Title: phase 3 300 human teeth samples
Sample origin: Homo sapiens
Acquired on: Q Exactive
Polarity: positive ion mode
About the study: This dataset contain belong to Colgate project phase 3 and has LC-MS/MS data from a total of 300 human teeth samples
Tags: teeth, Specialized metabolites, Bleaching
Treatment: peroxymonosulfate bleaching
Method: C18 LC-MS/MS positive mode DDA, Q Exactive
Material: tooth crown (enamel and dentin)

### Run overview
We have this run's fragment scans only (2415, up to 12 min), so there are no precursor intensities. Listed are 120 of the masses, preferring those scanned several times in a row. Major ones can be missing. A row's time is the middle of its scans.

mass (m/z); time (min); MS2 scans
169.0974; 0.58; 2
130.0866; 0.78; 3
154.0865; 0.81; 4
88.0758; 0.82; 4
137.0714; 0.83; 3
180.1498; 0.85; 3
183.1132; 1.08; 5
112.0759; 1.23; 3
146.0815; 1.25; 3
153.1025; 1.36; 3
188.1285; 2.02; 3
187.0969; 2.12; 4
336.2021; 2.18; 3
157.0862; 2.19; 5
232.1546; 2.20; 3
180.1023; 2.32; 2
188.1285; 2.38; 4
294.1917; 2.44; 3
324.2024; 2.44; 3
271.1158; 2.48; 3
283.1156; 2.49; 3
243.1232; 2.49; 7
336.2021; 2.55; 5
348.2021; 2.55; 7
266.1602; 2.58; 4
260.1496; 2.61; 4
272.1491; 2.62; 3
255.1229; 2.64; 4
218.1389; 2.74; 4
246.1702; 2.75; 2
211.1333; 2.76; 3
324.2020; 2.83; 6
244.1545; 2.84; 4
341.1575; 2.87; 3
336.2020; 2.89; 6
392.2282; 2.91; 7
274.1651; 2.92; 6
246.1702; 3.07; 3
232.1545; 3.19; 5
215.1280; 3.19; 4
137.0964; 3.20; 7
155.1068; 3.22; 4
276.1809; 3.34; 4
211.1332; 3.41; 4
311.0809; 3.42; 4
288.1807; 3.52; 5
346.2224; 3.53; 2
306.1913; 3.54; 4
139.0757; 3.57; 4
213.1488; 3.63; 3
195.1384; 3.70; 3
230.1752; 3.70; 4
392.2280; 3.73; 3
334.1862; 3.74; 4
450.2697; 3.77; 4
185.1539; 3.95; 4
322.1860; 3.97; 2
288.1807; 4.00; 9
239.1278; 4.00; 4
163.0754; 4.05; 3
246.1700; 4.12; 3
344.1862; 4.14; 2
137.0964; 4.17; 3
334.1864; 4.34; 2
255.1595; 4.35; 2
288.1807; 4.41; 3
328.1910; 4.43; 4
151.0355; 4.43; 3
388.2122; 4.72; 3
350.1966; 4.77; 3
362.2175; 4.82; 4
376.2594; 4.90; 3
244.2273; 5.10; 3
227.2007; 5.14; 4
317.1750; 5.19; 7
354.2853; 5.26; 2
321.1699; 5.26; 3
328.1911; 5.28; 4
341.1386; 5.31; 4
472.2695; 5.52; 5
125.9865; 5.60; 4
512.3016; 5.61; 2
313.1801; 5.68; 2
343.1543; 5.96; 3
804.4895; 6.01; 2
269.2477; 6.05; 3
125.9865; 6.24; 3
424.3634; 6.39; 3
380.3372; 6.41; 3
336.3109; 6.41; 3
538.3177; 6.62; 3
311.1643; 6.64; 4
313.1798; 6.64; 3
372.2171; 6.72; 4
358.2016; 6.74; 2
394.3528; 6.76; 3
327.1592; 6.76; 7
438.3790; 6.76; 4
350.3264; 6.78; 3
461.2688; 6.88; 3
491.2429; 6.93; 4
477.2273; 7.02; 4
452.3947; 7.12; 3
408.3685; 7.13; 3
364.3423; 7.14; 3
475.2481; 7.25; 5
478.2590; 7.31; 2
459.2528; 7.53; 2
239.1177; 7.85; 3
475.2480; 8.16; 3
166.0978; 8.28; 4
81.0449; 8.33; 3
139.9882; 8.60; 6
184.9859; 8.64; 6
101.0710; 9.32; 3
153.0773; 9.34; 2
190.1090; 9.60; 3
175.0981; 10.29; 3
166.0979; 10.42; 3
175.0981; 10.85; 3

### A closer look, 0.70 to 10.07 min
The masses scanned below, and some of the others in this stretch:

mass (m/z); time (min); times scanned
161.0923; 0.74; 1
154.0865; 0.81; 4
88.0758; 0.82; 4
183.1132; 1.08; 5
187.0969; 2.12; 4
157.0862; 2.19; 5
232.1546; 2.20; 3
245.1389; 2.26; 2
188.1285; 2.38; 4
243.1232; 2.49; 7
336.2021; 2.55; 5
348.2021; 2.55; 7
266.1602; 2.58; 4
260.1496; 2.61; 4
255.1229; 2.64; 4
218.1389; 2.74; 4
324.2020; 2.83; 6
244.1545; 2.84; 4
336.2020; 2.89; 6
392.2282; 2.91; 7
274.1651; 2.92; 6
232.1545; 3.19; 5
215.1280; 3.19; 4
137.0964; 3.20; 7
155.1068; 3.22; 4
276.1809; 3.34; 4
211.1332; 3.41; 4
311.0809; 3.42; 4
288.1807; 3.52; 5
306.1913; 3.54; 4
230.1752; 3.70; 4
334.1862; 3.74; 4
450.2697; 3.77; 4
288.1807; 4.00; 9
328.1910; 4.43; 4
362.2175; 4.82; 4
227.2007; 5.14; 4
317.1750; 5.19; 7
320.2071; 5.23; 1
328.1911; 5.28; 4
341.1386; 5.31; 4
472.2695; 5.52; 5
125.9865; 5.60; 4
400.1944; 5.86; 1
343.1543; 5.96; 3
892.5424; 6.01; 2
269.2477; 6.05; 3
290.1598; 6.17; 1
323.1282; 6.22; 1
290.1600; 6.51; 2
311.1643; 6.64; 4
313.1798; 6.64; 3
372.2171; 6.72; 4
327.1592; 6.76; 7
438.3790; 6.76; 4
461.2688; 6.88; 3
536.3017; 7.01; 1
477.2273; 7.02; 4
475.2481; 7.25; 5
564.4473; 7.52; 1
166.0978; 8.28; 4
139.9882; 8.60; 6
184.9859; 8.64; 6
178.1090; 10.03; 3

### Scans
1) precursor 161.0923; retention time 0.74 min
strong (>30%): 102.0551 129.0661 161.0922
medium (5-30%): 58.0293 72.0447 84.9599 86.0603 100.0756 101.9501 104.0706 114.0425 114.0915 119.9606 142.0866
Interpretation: Ion C6H13N2O3+, likely [M+H]+ of C6H12N2O3; structure open.
Peak assignments:
58.0293 C2H4NO+
72.0447 C3H6NO+
86.0603 C4H8NO+
100.0756 C5H10NO+
102.0551 C4H8NO2+
104.0706 C4H10NO2+
129.0661 C5H9N2O2+
161.0922 C6H13N2O3+ (precursor)

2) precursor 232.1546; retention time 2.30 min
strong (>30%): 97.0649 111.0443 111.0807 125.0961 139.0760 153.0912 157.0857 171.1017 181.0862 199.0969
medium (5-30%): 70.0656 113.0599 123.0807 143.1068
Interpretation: Ion C11H22NO4+, likely [M+NH4]+ of C11H18O4; structure open.
Peak assignments:
97.0649 C6H9O+
111.0443 C6H7O2+
111.0807 C7H11O+
113.0599 C6H9O2+
125.0961 C8H13O+
139.0760 C8H11O2+
143.1068 C8H15O2+
153.0912 C9H13O2+
157.0857 C8H13O3+
171.1017 C9H15O3+

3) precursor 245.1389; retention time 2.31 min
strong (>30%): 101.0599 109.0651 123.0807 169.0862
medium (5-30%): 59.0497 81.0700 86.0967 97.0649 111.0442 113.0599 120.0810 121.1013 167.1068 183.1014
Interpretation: Tentative formulas, best first: C12H21O5+, score 0.66. If right, neutral C12H20O5, [M+H]+. Assuming C12H21O5+: assigned product ions: 183.1014 C10H15O3+, 169.0862 C9H13O3+, 167.1068 C10H15O2+, 121.1013 C9H13+, 113.0599 C6H9O2+, 111.0442 C6H7O2+, 109.0651 C7H9O+, 101.0599 C5H9O2+, 97.0649 C6H9O+, 81.0700 C6H9+, 59.0497 C3H7O+. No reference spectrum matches.

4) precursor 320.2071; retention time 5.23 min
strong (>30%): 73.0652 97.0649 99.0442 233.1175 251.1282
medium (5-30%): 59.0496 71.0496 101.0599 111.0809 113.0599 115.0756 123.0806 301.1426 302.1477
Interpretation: Tentative composition C15H30NO6+.
Peak assignments:
59.0496 C3H7O+
71.0496 C4H7O+
73.0652 C4H9O+
97.0649 C6H9O+
99.0442 C5H7O2+
101.0599 C5H9O2+
111.0809 C7H11O+
113.0599 C6H9O2+
115.0756 C6H11O2+

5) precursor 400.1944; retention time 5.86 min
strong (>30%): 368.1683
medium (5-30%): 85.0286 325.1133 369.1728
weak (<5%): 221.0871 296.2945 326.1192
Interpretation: Losses from the precursor: CH4O to 368.1683. Tentative formulas, best first: C23H30NO3S+, score 0.87. If right, neutral C23H29NO3S, [M+H]+. Assuming C23H30NO3S+: peaks explained: 368.1683 C22H26NO2S+, 85.0286 C4H5O2+. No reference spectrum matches.

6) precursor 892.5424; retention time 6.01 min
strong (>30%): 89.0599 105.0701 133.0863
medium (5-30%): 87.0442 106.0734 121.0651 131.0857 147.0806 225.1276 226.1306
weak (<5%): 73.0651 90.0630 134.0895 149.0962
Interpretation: Ion C48H78NO14+, likely [M+NH4]+ of C48H74O14; structure open. Class: Benzene and substituted derivatives.
Peak assignments:
87.0442 C4H7O2+
105.0701 C8H9+
121.0651 C8H9O+
131.0857 C10H11+
147.0806 C10H11O+
225.1276 C16H17O+

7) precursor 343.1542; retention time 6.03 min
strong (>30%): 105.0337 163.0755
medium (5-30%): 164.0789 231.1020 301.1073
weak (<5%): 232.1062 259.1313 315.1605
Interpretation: Ion formula C20H23O5+; adduct and structure open. Class: Benzene and substituted derivatives.
Peak assignments:
105.0337 C7H5O+
163.0755 C10H11O2+
231.1020 C14H15O3+
301.1073 C17H17O5+
315.1605 C19H23O4+

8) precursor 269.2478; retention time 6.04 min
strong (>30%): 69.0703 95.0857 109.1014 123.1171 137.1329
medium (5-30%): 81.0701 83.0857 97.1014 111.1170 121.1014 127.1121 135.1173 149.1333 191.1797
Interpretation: Ion C17H33O2+, likely [M+H]+ of C17H32O2; structure open.
Peak assignments:
69.0703 C5H9+
81.0701 C6H9+
83.0857 C6H11+
95.0857 C7H11+
97.1014 C7H13+
109.1014 C8H13+
111.1170 C8H15+
121.1014 C9H13+
123.1171 C9H15+
127.1121 C8H15O+
135.1173 C10H15+
137.1329 C10H17+
191.1797 C14H23+
Structure candidates for C17H32O2 [M+H]+, most likely first:
0.16 CC(O)CC1C(C)(O)CCC2C(C)(C)CCCC21C
0.84 none of these

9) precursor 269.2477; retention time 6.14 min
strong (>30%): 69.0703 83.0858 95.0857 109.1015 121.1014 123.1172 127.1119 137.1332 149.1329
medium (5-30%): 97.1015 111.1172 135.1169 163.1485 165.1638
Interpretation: Ion C17H33O2+, likely [M+H]+ of C17H32O2; structure open.
Peak assignments:
69.0703 C5H9+
83.0858 C6H11+
95.0857 C7H11+
97.1015 C7H13+
109.1015 C8H13+
111.1172 C8H15+
121.1014 C9H13+
123.1172 C9H15+
127.1119 C8H15O+
135.1169 C10H15+
137.1332 C10H17+
165.1638 C12H21+
Structure candidates for C17H32O2 [M+H]+, most likely first:
0.16 CC(O)CC1C(C)(O)CCC2C(C)(C)CCCC21C
0.84 none of these

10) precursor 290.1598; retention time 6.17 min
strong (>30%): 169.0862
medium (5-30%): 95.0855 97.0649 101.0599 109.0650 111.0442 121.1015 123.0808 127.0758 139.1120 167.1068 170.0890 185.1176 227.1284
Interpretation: Ion C13H24NO6+, likely [M+NH4]+ of C13H20O6; structure open.
Peak assignments:
95.0855 C7H11+
97.0649 C6H9O+
101.0599 C5H9O2+
109.0650 C7H9O+
111.0442 C6H7O2+
121.1015 C9H13+
127.0758 C7H11O2+
139.1120 C9H15O+
167.1068 C10H15O2+
169.0862 C9H13O3+
185.1176 C10H17O3+
227.1284 C12H19O4+
Structure candidates for C13H20O6 [M+NH4]+, most likely first:
0.05 6,8-dioxotridecanedioic acid, O=C(O)CCCCC(=O)CC(=O)CCCCC(=O)O
0.03 CCC1CC(=O)OC(C)CC(=O)OC(C)CC(=O)O1
0.03 CC(C)(CC(=O)CC(=O)CC(C)(C)C(=O)O)C(=O)O (in silico)
0.89 none of these

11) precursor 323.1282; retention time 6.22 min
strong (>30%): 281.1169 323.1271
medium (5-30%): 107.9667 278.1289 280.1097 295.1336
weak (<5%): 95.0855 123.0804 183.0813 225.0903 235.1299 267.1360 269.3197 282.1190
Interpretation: Ion formula C20H19O4+; adduct and structure open. This scan alone may not settle the call.
Peak assignments:
95.0855 C7H11+
183.0813 C13H11O+
280.1097 C18H16O3+•
281.1169 C18H17O3+
295.1336 C19H19O3+
323.1271 C20H19O4+ (precursor)
Structure candidates for C20H18O4 [M+H]+, most likely first:
0.14 COc1ccc(-c2ccc3c(c2)CCCC3=O)c2c1OCC(=O)C2
0.07 CC(=O)Oc1ccc2c3c(ccc2c1)C1CCC(=O)C1(C)CC3=O
0.79 none of these

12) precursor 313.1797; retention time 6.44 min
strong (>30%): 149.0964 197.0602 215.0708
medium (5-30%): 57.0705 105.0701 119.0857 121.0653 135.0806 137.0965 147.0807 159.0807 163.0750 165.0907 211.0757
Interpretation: Ion C20H25O3+, likely [M+H]+ of C20H24O3; structure open.
Peak assignments:
57.0705 C4H9+
105.0701 C8H9+
119.0857 C9H11+
121.0653 C8H9O+
135.0806 C9H11O+
137.0965 C9H13O+
147.0807 C10H11O+
149.0964 C10H13O+
159.0807 C11H11O+
163.0750 C10H11O2+
165.0907 C10H13O2+
197.0602 C13H9O2+
211.0757 C14H11O2+
215.0708 C13H11O3+

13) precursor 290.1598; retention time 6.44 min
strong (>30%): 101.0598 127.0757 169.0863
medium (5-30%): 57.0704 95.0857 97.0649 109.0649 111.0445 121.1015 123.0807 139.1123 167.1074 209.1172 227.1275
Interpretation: Ion formula C13H24NO6+; adduct and structure open.
Peak assignments:
57.0704 C4H9+
95.0857 C7H11+
97.0649 C6H9O+
101.0598 C5H9O2+
109.0649 C7H9O+
111.0445 C6H7O2+
121.1015 C9H13+
127.0757 C7H11O2+
139.1123 C9H15O+
167.1074 C10H15O2+
169.0863 C9H13O3+
209.1172 C12H17O3+
227.1275 C12H19O4+

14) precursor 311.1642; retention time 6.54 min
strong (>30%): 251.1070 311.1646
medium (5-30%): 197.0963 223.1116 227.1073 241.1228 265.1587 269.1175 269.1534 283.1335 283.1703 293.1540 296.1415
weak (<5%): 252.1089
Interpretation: Ion formula C20H23O3+; adduct and structure open.
Peak assignments:
197.0963 C14H13O+
223.1116 C16H15O+
227.1073 C15H15O2+
241.1228 C16H17O2+
251.1070 C17H15O2+
265.1587 C19H21O+
269.1175 C17H17O3+
269.1534 C18H21O2+
283.1335 C18H19O3+
283.1703 C19H23O2+
293.1540 C20H21O2+
296.1415 C19H20O3+•
311.1646 C20H23O3+ (precursor)

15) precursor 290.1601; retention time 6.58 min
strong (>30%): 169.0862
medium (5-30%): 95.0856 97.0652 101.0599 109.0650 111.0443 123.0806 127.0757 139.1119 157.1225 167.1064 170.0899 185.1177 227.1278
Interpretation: Ion formula C13H24NO6+; adduct and structure open.
Peak assignments:
95.0856 C7H11+
97.0652 C6H9O+
101.0599 C5H9O2+
109.0650 C7H9O+
111.0443 C6H7O2+
127.0757 C7H11O2+
139.1119 C9H15O+
157.1225 C9H17O2+
167.1064 C10H15O2+
169.0862 C9H13O3+
185.1177 C10H17O3+
227.1278 C12H19O4+

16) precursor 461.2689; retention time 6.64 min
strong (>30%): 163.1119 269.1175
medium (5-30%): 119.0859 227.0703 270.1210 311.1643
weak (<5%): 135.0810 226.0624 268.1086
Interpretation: Tentative composition C30H37O4+.
Peak assignments:
119.0859 C9H11+
163.1119 C11H15O+
227.0703 C14H11O3+
269.1175 C17H17O3+
311.1643 C20H23O3+

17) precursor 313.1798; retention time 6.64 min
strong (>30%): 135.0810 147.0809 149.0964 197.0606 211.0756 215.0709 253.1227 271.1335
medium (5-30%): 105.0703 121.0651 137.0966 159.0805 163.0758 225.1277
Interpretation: Ion formula C20H25O3+; adduct and structure open.
Peak assignments:
105.0703 C8H9+
121.0651 C8H9O+
135.0810 C9H11O+
137.0966 C9H13O+
147.0809 C10H11O+
149.0964 C10H13O+
159.0805 C11H11O+
163.0758 C10H11O2+
197.0606 C13H9O2+
211.0756 C14H11O2+
215.0709 C13H11O3+
225.1277 C16H17O+
253.1227 C17H17O2+
271.1335 C17H19O3+

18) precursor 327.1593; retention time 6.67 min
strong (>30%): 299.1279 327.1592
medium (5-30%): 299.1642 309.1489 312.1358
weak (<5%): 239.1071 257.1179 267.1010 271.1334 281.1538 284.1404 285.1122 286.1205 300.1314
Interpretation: Ion formula C20H23O4+; adduct and structure open.
Peak assignments:
239.1071 C16H15O2+
257.1179 C16H17O3+
271.1334 C17H19O3+
281.1538 C19H21O2+
285.1122 C17H17O4+
299.1279 C18H19O4+
299.1642 C19H23O3+
309.1489 C20H21O3+
312.1358 C19H20O4+•
327.1592 C20H23O4+ (precursor)

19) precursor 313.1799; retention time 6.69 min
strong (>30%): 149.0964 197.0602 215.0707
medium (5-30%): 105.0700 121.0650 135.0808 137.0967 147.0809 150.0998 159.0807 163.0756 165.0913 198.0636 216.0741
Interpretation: Ion C20H25O3+, likely [M+H]+ of C20H24O3; structure open.
Peak assignments:
105.0700 C8H9+
121.0650 C8H9O+
135.0808 C9H11O+
137.0967 C9H13O+
147.0809 C10H11O+
149.0964 C10H13O+
159.0807 C11H11O+
163.0756 C10H11O2+
165.0913 C10H13O2+
197.0602 C13H9O2+
215.0707 C13H11O3+

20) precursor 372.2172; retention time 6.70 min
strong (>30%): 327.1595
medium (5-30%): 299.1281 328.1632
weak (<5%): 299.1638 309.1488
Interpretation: Tentative composition C22H30NO4+.
Peak assignments:
299.1281 C18H19O4+
327.1595 C20H23O4+

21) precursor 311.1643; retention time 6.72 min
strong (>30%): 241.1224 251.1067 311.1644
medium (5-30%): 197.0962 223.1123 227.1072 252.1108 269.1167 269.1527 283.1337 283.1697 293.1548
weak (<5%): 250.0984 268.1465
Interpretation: Ion formula C20H23O3+; adduct and structure open.
Peak assignments:
197.0962 C14H13O+
223.1123 C16H15O+
227.1072 C15H15O2+
241.1224 C16H17O2+
251.1067 C17H15O2+
283.1337 C18H19O3+
283.1697 C19H23O2+
293.1548 C20H21O2+
311.1644 C20H23O3+ (precursor)

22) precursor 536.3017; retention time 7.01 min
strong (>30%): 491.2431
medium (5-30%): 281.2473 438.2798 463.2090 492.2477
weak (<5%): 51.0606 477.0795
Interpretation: Tentative formulas, best first: C32H42NO6+, score 0.45. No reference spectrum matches.

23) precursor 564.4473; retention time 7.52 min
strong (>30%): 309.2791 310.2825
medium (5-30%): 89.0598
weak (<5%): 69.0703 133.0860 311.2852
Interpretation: Tentatively CCCCCCCCC=CCCCCCCCC(=O)OCCOCCOCCOCCOCCOCCO or a related isomer (C30H58O8, [M+NH4]+). Class: Fatty Acyls.
Peak assignments:
309.2791 C20H37O2+

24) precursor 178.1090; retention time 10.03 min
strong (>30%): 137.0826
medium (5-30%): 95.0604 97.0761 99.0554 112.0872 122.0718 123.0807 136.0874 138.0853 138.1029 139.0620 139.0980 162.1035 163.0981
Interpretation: Tentative composition C8H12N5+.
Peak assignments:
95.0604 C5H7N2+
97.0761 C5H9N2+
112.0872 C5H10N3+
122.0718 C6H8N3+
136.0874 C7H10N3+
137.0826 C6H9N4+
138.1029 C7H12N3+
139.0980 C6H11N4+

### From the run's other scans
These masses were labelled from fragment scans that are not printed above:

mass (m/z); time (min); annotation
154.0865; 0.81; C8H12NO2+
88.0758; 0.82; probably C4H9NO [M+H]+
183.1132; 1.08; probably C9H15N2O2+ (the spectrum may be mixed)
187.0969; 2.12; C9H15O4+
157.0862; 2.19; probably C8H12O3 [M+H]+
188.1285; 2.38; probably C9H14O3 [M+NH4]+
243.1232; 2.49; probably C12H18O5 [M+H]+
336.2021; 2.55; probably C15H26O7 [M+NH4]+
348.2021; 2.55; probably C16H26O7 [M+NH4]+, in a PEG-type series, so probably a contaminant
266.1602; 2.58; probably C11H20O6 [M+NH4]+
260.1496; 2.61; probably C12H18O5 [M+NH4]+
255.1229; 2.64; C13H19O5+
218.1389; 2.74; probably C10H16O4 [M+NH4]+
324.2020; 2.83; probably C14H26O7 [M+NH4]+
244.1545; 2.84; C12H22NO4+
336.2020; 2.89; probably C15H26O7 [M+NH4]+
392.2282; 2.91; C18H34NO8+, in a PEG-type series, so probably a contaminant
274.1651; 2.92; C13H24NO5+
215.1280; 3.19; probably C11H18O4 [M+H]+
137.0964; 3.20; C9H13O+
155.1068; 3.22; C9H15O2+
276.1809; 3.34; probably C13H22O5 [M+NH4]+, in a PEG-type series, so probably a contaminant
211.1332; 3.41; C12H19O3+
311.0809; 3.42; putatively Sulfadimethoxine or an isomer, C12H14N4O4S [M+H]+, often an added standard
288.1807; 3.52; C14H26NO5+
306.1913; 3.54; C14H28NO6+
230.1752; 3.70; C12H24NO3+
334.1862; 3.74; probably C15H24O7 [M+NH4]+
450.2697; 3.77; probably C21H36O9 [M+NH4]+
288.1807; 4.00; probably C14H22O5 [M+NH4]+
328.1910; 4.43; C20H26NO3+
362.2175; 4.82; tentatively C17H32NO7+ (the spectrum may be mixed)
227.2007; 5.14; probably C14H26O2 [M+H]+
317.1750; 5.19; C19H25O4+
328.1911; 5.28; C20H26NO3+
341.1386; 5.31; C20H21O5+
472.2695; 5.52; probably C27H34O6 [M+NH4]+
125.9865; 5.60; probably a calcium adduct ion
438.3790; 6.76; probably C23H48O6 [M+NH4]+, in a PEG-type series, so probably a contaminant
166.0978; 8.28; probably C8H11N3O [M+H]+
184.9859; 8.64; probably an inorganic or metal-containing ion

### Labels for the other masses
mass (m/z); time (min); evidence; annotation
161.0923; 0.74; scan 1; probably C6H12N2O3 [M+H]+
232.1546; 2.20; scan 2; probably C11H18O4 [M+NH4]+
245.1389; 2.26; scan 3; unassigned
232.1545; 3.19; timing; probably [M+NH4]+ of the molecule that gives 215.1280 (C11H18O4)
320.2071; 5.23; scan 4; tentatively C15H30NO6+
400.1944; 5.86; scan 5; unassigned
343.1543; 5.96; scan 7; C20H23O5+
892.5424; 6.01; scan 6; probably C48H74O14 [M+NH4]+, in a PEG-type series, so probably a contaminant
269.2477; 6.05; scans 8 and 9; probably C17H32O2 [M+H]+
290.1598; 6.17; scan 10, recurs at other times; probably C13H20O6 [M+NH4]+ (perhaps background, or a peak's tail)
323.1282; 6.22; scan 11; probably C20H19O4+
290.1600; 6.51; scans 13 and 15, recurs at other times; C13H24NO6+ (perhaps background, or a peak's tail)
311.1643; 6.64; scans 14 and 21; C20H23O3+
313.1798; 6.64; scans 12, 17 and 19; probably C20H24O3 [M+H]+
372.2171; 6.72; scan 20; tentatively C22H30NO4+
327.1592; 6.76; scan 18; C20H23O4+
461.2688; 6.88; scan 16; tentatively C30H37O4+
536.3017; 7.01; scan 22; unassigned
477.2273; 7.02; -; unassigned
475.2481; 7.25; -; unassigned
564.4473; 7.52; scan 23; tentatively CCCCCCCCC=CCCCCCCCC(=O)OCCOCCOCCOCCOCCOCCO or an isomer, C30H58O8 [M+NH4]+, usually a lab contaminant
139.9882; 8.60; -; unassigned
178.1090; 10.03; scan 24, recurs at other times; tentatively C8H12N5+ (perhaps background, or a peak's tail)

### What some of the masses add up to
- At 3.19 min, 2 masses probably come from one molecule, C11H18O4: 215.1280 [M+H]+ and 232.1545 [M+NH4]+.